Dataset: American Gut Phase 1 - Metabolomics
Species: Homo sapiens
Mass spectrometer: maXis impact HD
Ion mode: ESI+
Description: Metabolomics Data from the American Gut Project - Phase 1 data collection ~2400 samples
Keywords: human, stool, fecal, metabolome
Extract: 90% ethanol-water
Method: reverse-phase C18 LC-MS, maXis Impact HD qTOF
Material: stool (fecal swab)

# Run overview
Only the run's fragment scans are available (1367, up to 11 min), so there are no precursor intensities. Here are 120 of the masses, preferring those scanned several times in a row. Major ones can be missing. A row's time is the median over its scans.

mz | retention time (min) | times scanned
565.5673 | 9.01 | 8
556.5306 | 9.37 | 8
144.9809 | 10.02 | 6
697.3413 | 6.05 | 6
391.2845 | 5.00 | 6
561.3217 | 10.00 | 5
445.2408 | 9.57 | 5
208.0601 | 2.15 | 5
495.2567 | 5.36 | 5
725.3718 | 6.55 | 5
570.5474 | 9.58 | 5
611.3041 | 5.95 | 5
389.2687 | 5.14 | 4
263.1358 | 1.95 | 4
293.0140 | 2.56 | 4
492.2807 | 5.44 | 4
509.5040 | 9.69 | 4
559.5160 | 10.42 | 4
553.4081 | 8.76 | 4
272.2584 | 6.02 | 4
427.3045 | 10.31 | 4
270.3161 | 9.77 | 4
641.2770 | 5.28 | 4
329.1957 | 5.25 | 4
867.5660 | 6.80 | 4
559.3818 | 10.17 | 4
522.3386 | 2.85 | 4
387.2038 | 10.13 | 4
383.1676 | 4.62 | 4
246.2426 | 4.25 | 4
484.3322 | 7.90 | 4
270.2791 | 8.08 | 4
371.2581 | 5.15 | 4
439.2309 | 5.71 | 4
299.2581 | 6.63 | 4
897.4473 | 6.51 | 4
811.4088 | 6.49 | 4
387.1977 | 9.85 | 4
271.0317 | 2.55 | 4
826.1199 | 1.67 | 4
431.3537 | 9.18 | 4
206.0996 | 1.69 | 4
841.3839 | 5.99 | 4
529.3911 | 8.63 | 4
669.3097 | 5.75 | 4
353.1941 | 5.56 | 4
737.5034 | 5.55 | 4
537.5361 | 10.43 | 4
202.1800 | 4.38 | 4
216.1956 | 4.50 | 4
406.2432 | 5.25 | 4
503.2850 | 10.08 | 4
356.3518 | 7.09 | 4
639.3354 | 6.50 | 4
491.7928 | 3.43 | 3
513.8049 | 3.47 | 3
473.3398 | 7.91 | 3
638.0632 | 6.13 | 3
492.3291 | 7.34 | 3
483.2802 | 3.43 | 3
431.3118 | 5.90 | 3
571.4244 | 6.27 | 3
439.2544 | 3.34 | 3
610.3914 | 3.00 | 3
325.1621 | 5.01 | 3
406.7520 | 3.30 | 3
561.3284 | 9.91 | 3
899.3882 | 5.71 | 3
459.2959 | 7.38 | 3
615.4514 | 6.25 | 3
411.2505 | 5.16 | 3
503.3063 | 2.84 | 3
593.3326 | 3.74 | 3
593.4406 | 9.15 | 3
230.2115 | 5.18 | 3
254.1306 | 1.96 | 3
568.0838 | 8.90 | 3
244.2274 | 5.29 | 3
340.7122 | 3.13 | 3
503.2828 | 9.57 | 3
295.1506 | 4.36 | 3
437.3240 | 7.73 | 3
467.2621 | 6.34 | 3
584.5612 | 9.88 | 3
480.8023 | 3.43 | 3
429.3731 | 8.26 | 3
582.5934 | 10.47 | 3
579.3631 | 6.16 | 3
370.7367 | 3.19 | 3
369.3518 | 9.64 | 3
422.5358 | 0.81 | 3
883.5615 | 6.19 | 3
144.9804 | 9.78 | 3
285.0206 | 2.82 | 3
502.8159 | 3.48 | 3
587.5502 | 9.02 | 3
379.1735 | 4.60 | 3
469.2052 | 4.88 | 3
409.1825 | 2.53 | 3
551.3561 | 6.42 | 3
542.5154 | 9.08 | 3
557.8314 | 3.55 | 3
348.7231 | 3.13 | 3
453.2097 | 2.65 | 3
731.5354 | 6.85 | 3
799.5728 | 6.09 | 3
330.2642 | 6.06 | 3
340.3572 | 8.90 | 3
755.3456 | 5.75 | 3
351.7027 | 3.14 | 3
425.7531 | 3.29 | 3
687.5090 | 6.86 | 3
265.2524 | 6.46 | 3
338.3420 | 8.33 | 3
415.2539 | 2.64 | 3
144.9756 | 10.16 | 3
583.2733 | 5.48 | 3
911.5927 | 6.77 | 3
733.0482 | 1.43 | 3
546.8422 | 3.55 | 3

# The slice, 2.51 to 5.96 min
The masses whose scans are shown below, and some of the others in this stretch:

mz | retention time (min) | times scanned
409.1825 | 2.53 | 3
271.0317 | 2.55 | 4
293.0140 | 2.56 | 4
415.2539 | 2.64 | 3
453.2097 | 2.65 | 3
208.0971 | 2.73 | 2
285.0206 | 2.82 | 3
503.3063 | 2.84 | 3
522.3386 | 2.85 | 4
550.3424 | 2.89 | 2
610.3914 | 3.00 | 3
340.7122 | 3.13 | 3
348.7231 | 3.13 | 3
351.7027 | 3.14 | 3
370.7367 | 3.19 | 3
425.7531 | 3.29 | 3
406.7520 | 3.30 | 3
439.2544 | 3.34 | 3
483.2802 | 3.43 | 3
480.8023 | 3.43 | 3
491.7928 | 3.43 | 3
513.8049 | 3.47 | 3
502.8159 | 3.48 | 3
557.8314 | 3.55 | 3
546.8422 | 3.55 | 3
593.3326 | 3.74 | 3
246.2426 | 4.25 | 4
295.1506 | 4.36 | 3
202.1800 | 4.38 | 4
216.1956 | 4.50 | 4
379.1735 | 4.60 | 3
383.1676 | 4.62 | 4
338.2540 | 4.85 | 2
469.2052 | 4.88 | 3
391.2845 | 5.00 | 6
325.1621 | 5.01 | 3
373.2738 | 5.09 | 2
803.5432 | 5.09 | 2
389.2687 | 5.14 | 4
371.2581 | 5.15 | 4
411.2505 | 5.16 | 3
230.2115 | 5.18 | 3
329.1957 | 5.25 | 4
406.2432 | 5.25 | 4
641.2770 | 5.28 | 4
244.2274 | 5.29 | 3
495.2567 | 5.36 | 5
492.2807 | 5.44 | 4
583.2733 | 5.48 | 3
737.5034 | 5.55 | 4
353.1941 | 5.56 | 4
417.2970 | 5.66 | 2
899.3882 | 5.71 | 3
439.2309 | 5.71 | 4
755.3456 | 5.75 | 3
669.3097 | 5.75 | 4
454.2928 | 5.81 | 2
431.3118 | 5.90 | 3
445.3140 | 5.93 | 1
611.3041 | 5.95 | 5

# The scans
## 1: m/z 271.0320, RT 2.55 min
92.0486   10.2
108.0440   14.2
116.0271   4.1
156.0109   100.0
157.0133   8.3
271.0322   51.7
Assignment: C9H10N4O2S2, seen as [M+H]+. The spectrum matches sulfamethizole, c1(N)ccc(S(=O)(=O)Nc2nnc(C)s2)cc1 (MSI level 2).
Peak formulas, by exact mass:
- m/z 92.0486 C6H6N+ (piece *c1ccc(N)cc1)
- m/z 108.0440 C6H6NO+
- m/z 116.0271 C3H6N3S+
- m/z 156.0109 C6H6NO2S+ (piece *S(=O)(=O)c1ccc(N)cc1)
- m/z 271.0322 precursor

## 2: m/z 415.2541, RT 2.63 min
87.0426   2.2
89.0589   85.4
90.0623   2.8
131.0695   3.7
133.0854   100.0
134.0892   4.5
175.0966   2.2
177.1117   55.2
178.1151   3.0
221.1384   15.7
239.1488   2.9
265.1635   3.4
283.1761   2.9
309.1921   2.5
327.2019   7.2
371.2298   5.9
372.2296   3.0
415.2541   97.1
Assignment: Level 2: Nonaethylene glycol | C18H38O10 | [M+H]+ | OCCOCCOCCOCCOCCOCCOCCOCCOCCO Regioisomers cannot be ruled out by MS2. (Organic oxygen compounds / Organooxygen compounds).
Peak formulas, by exact mass:
- m/z 89.0589 C4H9O2+ (piece *CCOCCO)
- m/z 131.0695 C6H11O3+
- m/z 133.0854 C6H13O3+ (piece *CCOCCOCCO)
- m/z 175.0966 C8H15O4+
- m/z 177.1117 C8H17O4+ (piece *CCOCCOCCOCCO)
- m/z 221.1384 C10H21O5+ (piece *CCOCCOCCOCCOCCO)
- m/z 239.1488 C10H23O6+ (piece *OCCOCCOCCOCCOCCO)
- m/z 265.1635 C12H25O6+ (piece *CCOCCOCCOCCOCCOCCO)
- m/z 283.1761 C12H27O7+ (piece *OCCOCCOCCOCCOCCOCCO)
- m/z 309.1921 C14H29O7+ (piece *CCOCCOCCOCCOCCOCCOCCO)
- m/z 327.2019 C14H31O8+ (piece *OCCOCCOCCOCCOCCOCCOCCO)
- m/z 415.2541 precursor

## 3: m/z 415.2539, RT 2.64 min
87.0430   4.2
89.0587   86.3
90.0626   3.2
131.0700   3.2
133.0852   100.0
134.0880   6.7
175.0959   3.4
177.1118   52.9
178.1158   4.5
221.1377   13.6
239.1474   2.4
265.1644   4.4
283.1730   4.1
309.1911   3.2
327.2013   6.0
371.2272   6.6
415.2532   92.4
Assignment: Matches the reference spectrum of Nonaethylene glycol. Formula C18H38O10, ion [M+H]+, structure C(COCCOCCOCCOCCOCCOCCO)OCCOCCO.
Peak formulas, by exact mass:
- m/z 87.0430 C4H7O2+
- m/z 89.0587 C4H9O2+ (piece *CCOCCO)
- m/z 131.0700 C6H11O3+
- m/z 133.0852 C6H13O3+ (piece *CCOCCOCCO)
- m/z 175.0959 C8H15O4+
- m/z 177.1118 C8H17O4+ (piece *CCOCCOCCOCCO)
- m/z 221.1377 C10H21O5+ (piece *CCOCCOCCOCCOCCO)
- m/z 239.1474 C10H23O6+ (piece *OCCOCCOCCOCCOCCO)
- m/z 265.1644 C12H25O6+ (piece *CCOCCOCCOCCOCCOCCO)
- m/z 283.1730 C12H27O7+ (piece *OCCOCCOCCOCCOCCOCCO)
- m/z 309.1911 C14H29O7+ (piece *CCOCCOCCOCCOCCOCCOCCO)
- m/z 327.2013 C14H31O8+ (piece *OCCOCCOCCOCCOCCOCCOCCO)
- m/z 371.2272 C16H35O9+
- m/z 415.2532 precursor

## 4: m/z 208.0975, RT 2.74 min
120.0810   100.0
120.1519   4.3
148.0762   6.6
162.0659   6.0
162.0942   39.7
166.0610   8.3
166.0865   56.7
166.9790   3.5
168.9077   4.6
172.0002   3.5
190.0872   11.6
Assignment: C11H13NO3, seen as [M+H]+; assigned to N-acetylphenylalanine, CC(=O)NC(Cc1ccccc1)C(=O)O. Confidence 0.91. Likely class: Carboxylic acids and derivatives.
Chance of each structure for C11H13NO3 [M+H]+:
- 0.91 N-acetylphenylalanine, CC(=O)NC(Cc1ccccc1)C(=O)O
- 0.09 none of these
Peak formulas, by exact mass:
- m/z 120.0810 C8H10N+ phenylalanine immonium
- m/z 148.0762 C9H10NO+
- m/z 166.0865 C9H12NO2+

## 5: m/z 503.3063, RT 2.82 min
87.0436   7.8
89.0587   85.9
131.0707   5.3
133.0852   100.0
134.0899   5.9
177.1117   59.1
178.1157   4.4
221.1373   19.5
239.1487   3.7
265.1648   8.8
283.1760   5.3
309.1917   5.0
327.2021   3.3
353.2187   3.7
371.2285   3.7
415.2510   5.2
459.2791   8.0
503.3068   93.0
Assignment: C22H46O12, seen as [M+H]+. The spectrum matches undecaethylene glycol, OCCOCCOCCOCCOCCOCCOCCOCCOCCOCCOCCO (MSI level 2).
Peak formulas, by exact mass:
- m/z 87.0436 C4H7O2+
- m/z 89.0587 C4H9O2+ (piece *CCOCCO)
- m/z 131.0707 C6H11O3+
- m/z 133.0852 C6H13O3+ (piece *CCOCCOCCO)
- m/z 177.1117 C8H17O4+ (piece *CCOCCOCCOCCO)
- m/z 221.1373 C10H21O5+ (piece *CCOCCOCCOCCOCCO)
- m/z 239.1487 C10H23O6+ (piece *OCCOCCOCCOCCOCCO)
- m/z 265.1648 C12H25O6+ (piece *CCOCCOCCOCCOCCOCCO)
- m/z 283.1760 C12H27O7+ (piece *OCCOCCOCCOCCOCCOCCO)
- m/z 327.2021 C14H31O8+ (piece *OCCOCCOCCOCCOCCOCCOCCO)
- m/z 503.3068 precursor

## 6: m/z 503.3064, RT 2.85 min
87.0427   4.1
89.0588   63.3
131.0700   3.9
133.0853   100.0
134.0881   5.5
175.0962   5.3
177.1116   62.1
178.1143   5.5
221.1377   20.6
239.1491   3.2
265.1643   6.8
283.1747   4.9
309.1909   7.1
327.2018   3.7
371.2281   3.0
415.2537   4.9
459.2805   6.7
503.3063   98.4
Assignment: undecaethylene glycol, C22H46O12, [M+H]+, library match (level 2). SMILES OCCOCCOCCOCCOCCOCCOCCOCCOCCOCCOCCO Regioisomers cannot be ruled out by MS2.
Peak formulas, by exact mass:
- m/z 89.0588 C4H9O2+ (piece *CCOCCO)
- m/z 131.0700 C6H11O3+
- m/z 133.0853 C6H13O3+ (piece *CCOCCOCCO)
- m/z 175.0962 C8H15O4+
- m/z 177.1116 C8H17O4+ (piece *CCOCCOCCOCCO)
- m/z 221.1377 C10H21O5+ (piece *CCOCCOCCOCCOCCO)
- m/z 239.1491 C10H23O6+ (piece *OCCOCCOCCOCCOCCO)
- m/z 265.1643 C12H25O6+ (piece *CCOCCOCCOCCOCCOCCO)
- m/z 283.1747 C12H27O7+ (piece *OCCOCCOCCOCCOCCOCCO)
- m/z 327.2018 C14H31O8+ (piece *OCCOCCOCCOCCOCCOCCOCCO)
- m/z 459.2805 C20H43O11+
- m/z 503.3063 precursor

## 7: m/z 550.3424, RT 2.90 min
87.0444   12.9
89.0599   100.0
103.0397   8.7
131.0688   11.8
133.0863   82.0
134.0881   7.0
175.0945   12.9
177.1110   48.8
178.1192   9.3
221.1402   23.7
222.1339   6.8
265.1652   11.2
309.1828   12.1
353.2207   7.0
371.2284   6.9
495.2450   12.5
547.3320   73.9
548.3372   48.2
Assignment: Ion formula C23H52NO13+; adduct and structure open. Confidence 0.99. Likely class: Organooxygen compounds.
Peak formulas, by exact mass:
- m/z 87.0444 C4H7O2+
- m/z 89.0599 C4H9O2+
- m/z 103.0397 C4H7O3+
- m/z 133.0863 C6H13O3+
- m/z 177.1110 C8H17O4+
- m/z 221.1402 C13H19NO2+•
- m/z 222.1339 C9H20NO5+
- m/z 265.1652 C12H25O6+
- m/z 371.2284 C16H35O9+

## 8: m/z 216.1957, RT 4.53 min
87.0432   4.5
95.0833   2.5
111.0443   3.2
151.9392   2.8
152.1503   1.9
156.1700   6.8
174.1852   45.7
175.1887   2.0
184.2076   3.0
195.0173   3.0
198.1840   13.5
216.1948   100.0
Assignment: Likely formula C12H25NO2 ([M+H]+, ion C12H26NO2+). Confidence 0.97. Likely class: Carboxylic acids and derivatives.
Chance of each structure for C12H25NO2 [M+H]+:
- 0.20 CCCCCCCCN(CCO)C(C)=O (in silico)
- 0.80 none of these
Peak formulas, by exact mass:
- m/z 87.0432 C4H7O2+
- m/z 174.1852 C10H24NO+
- m/z 198.1840 C12H24NO+
- m/z 216.1948 precursor

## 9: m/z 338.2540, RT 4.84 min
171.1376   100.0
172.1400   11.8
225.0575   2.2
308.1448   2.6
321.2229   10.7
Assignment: Ion formula C16H36NO6+; adduct and structure open. Another ion of the same compound would help confirm this. Confidence 0.97.
Peak formulas, by exact mass:
- m/z 171.1376 C10H19O2+

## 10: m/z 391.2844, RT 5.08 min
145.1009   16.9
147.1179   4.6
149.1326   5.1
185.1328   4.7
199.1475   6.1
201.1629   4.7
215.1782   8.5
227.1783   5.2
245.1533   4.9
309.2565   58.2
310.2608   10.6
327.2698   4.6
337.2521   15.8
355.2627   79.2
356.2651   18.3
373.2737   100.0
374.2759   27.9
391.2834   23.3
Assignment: C24H38O4, seen as [M+H]+. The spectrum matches 12-Ketolithocholic acid, CC(CCC(=O)O)C1CCC2C3CCC4CC(O)CCC4(C)C3CC(=O)C12C (MSI level 2). Class: Lipids and lipid-like molecules > Steroids and steroid derivatives.
Peak formulas, by exact mass:
- m/z 145.1009 C11H13+
- m/z 149.1326 C11H17+
- m/z 199.1475 C15H19+
- m/z 201.1629 C15H21+
- m/z 215.1782 C16H23+
- m/z 227.1783 C17H23+
- m/z 245.1533 C16H21O2+
- m/z 309.2565 C23H33+
- m/z 337.2521 C24H33O+
- m/z 355.2627 C24H35O2+
- m/z 373.2737 C24H37O3+
- m/z 391.2834 precursor

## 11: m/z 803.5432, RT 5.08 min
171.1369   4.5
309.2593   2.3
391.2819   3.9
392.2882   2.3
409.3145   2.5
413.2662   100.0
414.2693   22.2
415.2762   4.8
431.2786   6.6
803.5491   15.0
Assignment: Ion formula C48H76NaO8+; adduct and structure open. Confidence 1.00. Likely class: Steroids and steroid derivatives.
Peak formulas, by exact mass:
- m/z 171.1369 C10H19O2+
- m/z 803.5491 precursor

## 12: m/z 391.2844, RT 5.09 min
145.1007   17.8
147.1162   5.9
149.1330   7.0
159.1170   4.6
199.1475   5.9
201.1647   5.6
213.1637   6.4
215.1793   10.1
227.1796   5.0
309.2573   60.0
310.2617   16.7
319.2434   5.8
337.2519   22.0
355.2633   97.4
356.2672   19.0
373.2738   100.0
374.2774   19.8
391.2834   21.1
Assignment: Putatively 12-Ketolithocholic acid (C24H38O4, [M+H]+): CC(CCC(=O)O)C1CCC2C3CCC4CC(O)CCC4(C)C3CC(=O)C12C.
Peak formulas, by exact mass:
- m/z 145.1007 C11H13+
- m/z 149.1330 C11H17+
- m/z 199.1475 C15H19+
- m/z 213.1637 C16H21+
- m/z 215.1793 C16H23+
- m/z 227.1796 C17H23+
- m/z 309.2573 C23H33+
- m/z 319.2434 C24H31+
- m/z 337.2519 C24H33O+
- m/z 355.2633 C24H35O2+
- m/z 373.2738 C24H37O3+
- m/z 391.2834 precursor

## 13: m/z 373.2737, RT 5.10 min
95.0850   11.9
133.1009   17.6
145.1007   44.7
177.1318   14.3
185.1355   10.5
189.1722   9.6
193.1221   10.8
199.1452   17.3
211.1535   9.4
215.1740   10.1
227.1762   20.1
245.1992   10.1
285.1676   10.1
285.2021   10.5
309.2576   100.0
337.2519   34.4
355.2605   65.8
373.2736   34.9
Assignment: Ion formula C24H37O3+; adduct and structure open. Confidence 1.00. Likely class: Steroids and steroid derivatives.
Peak formulas, by exact mass:
- m/z 95.0850 C7H11+
- m/z 133.1009 C10H13+
- m/z 145.1007 C11H13+
- m/z 193.1221 C12H17O2+
- m/z 309.2576 C23H33+
- m/z 337.2519 C24H33O+
- m/z 355.2605 C24H35O2+
- m/z 373.2736 precursor

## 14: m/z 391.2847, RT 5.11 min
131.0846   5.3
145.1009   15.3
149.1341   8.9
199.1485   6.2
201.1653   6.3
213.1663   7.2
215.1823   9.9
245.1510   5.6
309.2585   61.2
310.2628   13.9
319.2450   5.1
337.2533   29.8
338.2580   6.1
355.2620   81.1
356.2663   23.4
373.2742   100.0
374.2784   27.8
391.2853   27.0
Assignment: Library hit: 12-Ketolithocholic acid; C24H38O4; [M+H]+; CC(CCC(=O)O)C1CCC2C3CCC4CC(O)CCC4(C)C3CC(=O)C12C. Belongs to Lipids and lipid-like molecules / Steroids and steroid derivatives.
Peak formulas, by exact mass:
- m/z 145.1009 C11H13+
- m/z 199.1485 C15H19+
- m/z 309.2585 C23H33+
- m/z 337.2533 C24H33O+
- m/z 355.2620 C24H35O2+
- m/z 373.2742 C24H37O3+
- m/z 391.2853 precursor

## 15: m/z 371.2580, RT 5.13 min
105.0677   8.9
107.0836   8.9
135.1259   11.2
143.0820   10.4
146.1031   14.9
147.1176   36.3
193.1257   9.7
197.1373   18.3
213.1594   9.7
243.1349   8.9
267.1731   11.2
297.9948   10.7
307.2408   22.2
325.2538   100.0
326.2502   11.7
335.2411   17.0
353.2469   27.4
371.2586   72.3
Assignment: Ion formula C24H35O3+; adduct and structure open. Confidence 1.00.
Peak formulas, by exact mass:
- m/z 267.1731 C19H23O+
- m/z 307.2408 C23H31+
- m/z 325.2538 C23H33O+
- m/z 353.2469 C24H33O2+
- m/z 371.2586 precursor

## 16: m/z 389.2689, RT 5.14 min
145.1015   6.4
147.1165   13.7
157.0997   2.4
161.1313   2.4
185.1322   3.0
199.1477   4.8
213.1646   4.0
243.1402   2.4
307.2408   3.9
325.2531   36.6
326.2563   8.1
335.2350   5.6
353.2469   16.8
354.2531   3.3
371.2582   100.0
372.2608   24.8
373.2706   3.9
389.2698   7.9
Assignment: Ion formula C24H37O4+; adduct and structure open. Confidence 1.00.
Peak formulas, by exact mass:
- m/z 145.1015 C11H13+
- m/z 147.1165 C11H15+
- m/z 199.1477 C15H19+
- m/z 213.1646 C16H21+
- m/z 325.2531 C23H33O+
- m/z 335.2350 C24H31O+
- m/z 353.2469 C24H33O2+
- m/z 371.2582 C24H35O3+
- m/z 389.2698 precursor

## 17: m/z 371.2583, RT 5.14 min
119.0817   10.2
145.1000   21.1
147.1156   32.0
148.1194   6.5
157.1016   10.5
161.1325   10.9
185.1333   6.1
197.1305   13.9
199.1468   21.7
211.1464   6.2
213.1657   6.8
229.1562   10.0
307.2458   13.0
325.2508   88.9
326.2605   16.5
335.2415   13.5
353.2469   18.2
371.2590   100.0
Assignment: Ion formula C24H35O3+; adduct and structure open. Confidence 1.00. Likely class: Steroids and steroid derivatives.
Peak formulas, by exact mass:
- m/z 145.1000 C11H13+
- m/z 147.1156 C11H15+
- m/z 157.1016 C12H13+
- m/z 161.1325 C12H17+
- m/z 185.1333 C14H17+
- m/z 199.1468 C15H19+
- m/z 211.1464 C16H19+
- m/z 325.2508 C23H33O+
- m/z 326.2605 C23H34O+•
- m/z 353.2469 C24H33O2+
- m/z 371.2590 precursor

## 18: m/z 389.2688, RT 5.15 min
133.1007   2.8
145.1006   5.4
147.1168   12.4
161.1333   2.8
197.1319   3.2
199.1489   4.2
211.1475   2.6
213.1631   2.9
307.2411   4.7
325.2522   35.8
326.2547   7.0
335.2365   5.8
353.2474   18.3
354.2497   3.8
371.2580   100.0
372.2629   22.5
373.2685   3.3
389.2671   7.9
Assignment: Ion formula C24H37O4+; adduct and structure open. Confidence 1.00. Likely class: Steroids and steroid derivatives.
Peak formulas, by exact mass:
- m/z 145.1006 C11H13+
- m/z 147.1168 C11H15+
- m/z 199.1489 C15H19+
- m/z 307.2411 C23H31+
- m/z 325.2522 C23H33O+
- m/z 335.2365 C24H31O+
- m/z 353.2474 C24H33O2+
- m/z 371.2580 C24H35O3+
- m/z 389.2671 precursor

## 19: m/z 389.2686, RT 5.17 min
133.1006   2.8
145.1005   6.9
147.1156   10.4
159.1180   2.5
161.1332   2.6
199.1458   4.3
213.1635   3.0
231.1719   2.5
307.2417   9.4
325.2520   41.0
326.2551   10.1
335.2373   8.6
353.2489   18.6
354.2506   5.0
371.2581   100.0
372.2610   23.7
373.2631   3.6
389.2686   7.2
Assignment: Ion formula C24H37O4+; adduct and structure open. Confidence 1.00. Likely class: Steroids and steroid derivatives.
Peak formulas, by exact mass:
- m/z 145.1005 C11H13+
- m/z 147.1156 C11H15+
- m/z 307.2417 C23H31+
- m/z 325.2520 C23H33O+
- m/z 335.2373 C24H31O+
- m/z 353.2489 C24H33O2+
- m/z 371.2581 C24H35O3+
- m/z 389.2686 precursor

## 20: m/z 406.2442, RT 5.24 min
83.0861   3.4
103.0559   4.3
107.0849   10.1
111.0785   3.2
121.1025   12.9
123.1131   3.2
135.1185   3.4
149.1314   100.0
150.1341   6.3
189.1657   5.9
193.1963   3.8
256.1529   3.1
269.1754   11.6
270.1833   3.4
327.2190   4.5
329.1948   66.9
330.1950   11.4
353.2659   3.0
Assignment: Likely formula C19H32O8 ([M+NH4]+, ion C19H36NO8+). Confidence 0.96.
Peak formulas, by exact mass:
- m/z 107.0849 C8H11+
- m/z 149.1314 C11H17+
- m/z 269.1754 C15H25O4+
- m/z 329.1948 C17H29O6+

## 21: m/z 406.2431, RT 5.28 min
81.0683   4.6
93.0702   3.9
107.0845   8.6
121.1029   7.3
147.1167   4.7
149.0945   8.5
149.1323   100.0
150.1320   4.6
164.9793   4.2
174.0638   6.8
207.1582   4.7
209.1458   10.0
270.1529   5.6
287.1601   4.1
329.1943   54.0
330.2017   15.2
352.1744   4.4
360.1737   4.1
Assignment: Likely formula C19H32O8 ([M+NH4]+, ion C19H36NO8+). Confidence 0.93. Likely class: Carboxylic acids and derivatives.
Peak formulas, by exact mass:
- m/z 107.0845 C8H11+
- m/z 147.1167 C11H15+
- m/z 149.1323 C11H17+
- m/z 207.1582 C10H23O4+
- m/z 270.1529 C10H24NO7+
- m/z 329.1943 C17H29O6+

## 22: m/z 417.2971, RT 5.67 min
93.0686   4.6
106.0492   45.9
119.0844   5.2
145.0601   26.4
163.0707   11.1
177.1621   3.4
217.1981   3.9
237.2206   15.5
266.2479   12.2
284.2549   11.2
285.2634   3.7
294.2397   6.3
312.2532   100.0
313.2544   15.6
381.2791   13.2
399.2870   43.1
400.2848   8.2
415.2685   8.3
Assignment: Likely formula C21H40N2O6 ([M+H]+, ion C21H41N2O6+). Confidence 0.97. Likely class: Carboxylic acids and derivatives.
Chance of each structure for C21H40N2O6 [M+H]+:
- 0.20 CCCCCCCCCCCCCC(O)CC(=O)NCC(=O)NC(CO)C(=O)O (in silico)
- 0.04 CC(C)CCCCCCCCCCC(O)CC(=O)NCC(=O)NC(CO)C(=O)O (in silico)
- 0.76 none of these
Peak formulas, by exact mass:
- m/z 106.0492 C3H8NO3+
- m/z 119.0844 C9H11+
- m/z 145.0601 C5H9N2O3+
- m/z 163.0707 C5H11N2O4+
- m/z 237.2206 C16H29O+
- m/z 266.2479 C17H32NO+
- m/z 312.2532 C18H34NO3+
- m/z 399.2870 C21H39N2O5+

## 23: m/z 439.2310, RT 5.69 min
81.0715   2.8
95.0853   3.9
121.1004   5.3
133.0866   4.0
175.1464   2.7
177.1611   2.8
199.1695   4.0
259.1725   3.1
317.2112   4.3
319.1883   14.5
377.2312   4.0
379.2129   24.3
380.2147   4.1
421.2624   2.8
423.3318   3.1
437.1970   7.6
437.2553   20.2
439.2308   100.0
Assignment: Likely formula C21H36O8 ([M+Na]+, ion C21H36NaO8+). Confidence 0.94. Likely class: Carboxylic acids and derivatives.
Peak formulas, by exact mass:
- m/z 95.0853 C7H11+
- m/z 121.1004 C9H13+
- m/z 133.0866 C6H13O3+
- m/z 199.1695 C12H23O2+
- m/z 317.2112 C20H29O3+
- m/z 377.2312 C20H34NaO5+
- m/z 379.2129 C21H31O6+
- m/z 439.2308 precursor

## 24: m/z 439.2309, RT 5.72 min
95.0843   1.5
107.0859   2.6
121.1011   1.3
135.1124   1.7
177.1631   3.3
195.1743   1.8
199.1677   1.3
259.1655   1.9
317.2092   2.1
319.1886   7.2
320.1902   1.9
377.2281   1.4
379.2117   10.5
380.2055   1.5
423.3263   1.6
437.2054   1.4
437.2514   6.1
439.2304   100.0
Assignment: Likely formula C21H36O8 ([M+Na]+, ion C21H36NaO8+). Confidence 0.95. Likely class: Carboxylic acids and derivatives.
Peak formulas, by exact mass:
- m/z 107.0859 C8H11+
- m/z 121.1011 C9H13+
- m/z 177.1631 C13H21+
- m/z 195.1743 C13H23O+
- m/z 199.1677 C12H23O2+
- m/z 259.1655 C15H24NaO2+
- m/z 377.2281 C20H34NaO5+
- m/z 379.2117 C21H31O6+
- m/z 439.2304 precursor

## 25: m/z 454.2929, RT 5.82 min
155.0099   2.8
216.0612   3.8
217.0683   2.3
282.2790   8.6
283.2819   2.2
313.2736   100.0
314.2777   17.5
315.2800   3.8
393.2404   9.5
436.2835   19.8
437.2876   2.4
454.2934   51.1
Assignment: [M+H]+ of LPE 16:0, C21H44NO7P (rule-based lipid annotation).
Peak formulas, by exact mass:
- m/z 282.2790 C18H36NO+
- m/z 313.2736 C19H37O3+
- m/z 393.2404 C19H38O6P+
- m/z 436.2835 C21H43NO6P+
- m/z 454.2934 precursor

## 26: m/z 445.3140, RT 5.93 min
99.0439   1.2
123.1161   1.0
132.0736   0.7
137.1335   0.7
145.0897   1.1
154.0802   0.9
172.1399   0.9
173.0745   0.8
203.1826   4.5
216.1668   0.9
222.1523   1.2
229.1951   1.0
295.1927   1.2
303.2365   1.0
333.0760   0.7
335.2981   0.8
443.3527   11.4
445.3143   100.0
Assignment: Tentative composition C22H46NaO7+. Another ion of the same compound would help confirm this.

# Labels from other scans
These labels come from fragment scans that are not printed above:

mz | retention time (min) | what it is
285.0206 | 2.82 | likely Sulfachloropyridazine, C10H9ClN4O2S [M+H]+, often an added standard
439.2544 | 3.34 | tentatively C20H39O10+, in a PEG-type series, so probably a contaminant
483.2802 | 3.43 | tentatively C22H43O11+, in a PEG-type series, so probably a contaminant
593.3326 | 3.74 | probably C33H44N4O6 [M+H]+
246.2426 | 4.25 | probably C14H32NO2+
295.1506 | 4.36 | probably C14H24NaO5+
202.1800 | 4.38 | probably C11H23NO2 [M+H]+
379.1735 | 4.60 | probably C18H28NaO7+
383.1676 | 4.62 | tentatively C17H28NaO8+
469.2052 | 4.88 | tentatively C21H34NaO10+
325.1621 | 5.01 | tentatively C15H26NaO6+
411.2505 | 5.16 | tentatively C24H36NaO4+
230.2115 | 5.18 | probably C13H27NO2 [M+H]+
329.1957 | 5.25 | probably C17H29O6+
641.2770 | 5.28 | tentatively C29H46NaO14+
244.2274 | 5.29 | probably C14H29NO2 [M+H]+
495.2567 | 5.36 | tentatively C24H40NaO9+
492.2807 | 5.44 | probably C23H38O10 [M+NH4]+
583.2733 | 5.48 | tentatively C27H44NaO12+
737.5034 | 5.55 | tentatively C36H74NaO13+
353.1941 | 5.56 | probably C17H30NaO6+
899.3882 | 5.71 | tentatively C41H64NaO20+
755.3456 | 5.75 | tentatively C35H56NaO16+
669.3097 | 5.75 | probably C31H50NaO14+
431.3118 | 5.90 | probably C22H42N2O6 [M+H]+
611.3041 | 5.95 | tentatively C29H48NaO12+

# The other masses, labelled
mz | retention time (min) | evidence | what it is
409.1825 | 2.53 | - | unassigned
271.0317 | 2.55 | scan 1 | putatively sulfamethizole, C9H10N4O2S2 [M+H]+, often an added standard
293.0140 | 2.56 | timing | probably [M+Na]+ of the molecule that gives 271.0317 (putatively sulfamethizole), often an added standard
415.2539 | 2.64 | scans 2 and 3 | putatively Nonaethylene glycol, C18H38O10 [M+H]+, usually a lab contaminant
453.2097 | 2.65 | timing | probably [M+K]+ of the molecule that gives 415.2539 (putatively Nonaethylene glycol), usually a lab contaminant
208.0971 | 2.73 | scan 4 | N-acetylphenylalanine, C11H13NO3 [M+H]+
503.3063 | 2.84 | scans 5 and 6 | putatively undecaethylene glycol, C22H46O12 [M+H]+, usually a lab contaminant
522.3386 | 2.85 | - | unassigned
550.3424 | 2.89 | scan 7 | C23H52NO13+
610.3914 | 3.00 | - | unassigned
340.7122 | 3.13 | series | likely a PEG-type polymer or detergent, in a series with steps of C2H4O
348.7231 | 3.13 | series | likely a PEG-type polymer or detergent, in a series with steps of C2H4O
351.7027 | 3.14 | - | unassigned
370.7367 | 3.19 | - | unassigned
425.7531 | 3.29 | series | likely a PEG-type polymer or detergent, in a series with steps of C2H4O
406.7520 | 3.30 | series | likely a PEG-type polymer or detergent, in a series with steps of C2H4O
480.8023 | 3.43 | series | likely a PEG-type polymer or detergent, in a series with steps of C2H4O
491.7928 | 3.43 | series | likely a PEG-type polymer or detergent, in a series with steps of C2H4O
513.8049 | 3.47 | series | likely a PEG-type polymer or detergent, in a series with steps of C2H4O
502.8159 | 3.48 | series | likely a PEG-type polymer or detergent, in a series with steps of C2H4O
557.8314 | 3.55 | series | likely a PEG-type polymer or detergent, in a series with steps of C2H4O
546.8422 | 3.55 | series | likely a PEG-type polymer or detergent, in a series with steps of C2H4O
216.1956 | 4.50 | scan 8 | probably C12H25NO2 [M+H]+
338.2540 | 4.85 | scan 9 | probably C16H36NO6+
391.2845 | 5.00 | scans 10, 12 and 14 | putatively 12-Ketolithocholic acid, C24H38O4 [M+H]+
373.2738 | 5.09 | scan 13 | C24H37O3+
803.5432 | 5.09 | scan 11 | C48H76NaO8+
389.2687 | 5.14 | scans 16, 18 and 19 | C24H37O4+
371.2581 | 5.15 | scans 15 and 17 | C24H35O3+
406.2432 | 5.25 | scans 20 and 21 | probably C19H32O8 [M+NH4]+
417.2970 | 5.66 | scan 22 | probably C21H40N2O6 [M+H]+
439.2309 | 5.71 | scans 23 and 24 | probably C21H36O8 [M+Na]+
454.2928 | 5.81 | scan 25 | LPE 16:0, C21H44NO7P [M+H]+
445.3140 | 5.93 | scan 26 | tentatively C22H46NaO7+

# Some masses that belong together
- At 2.55 min, 2 masses probably come from one molecule, putatively sulfamethizole (C9H10N4O2S2), often an added standard: 271.0317 [M+H]+ and 293.0140 [M+Na]+.
- At 2.64 min, 2 masses probably come from one molecule, putatively Nonaethylene glycol (C18H38O10), usually a lab contaminant: 415.2539 [M+H]+ and 453.2097 [M+K]+.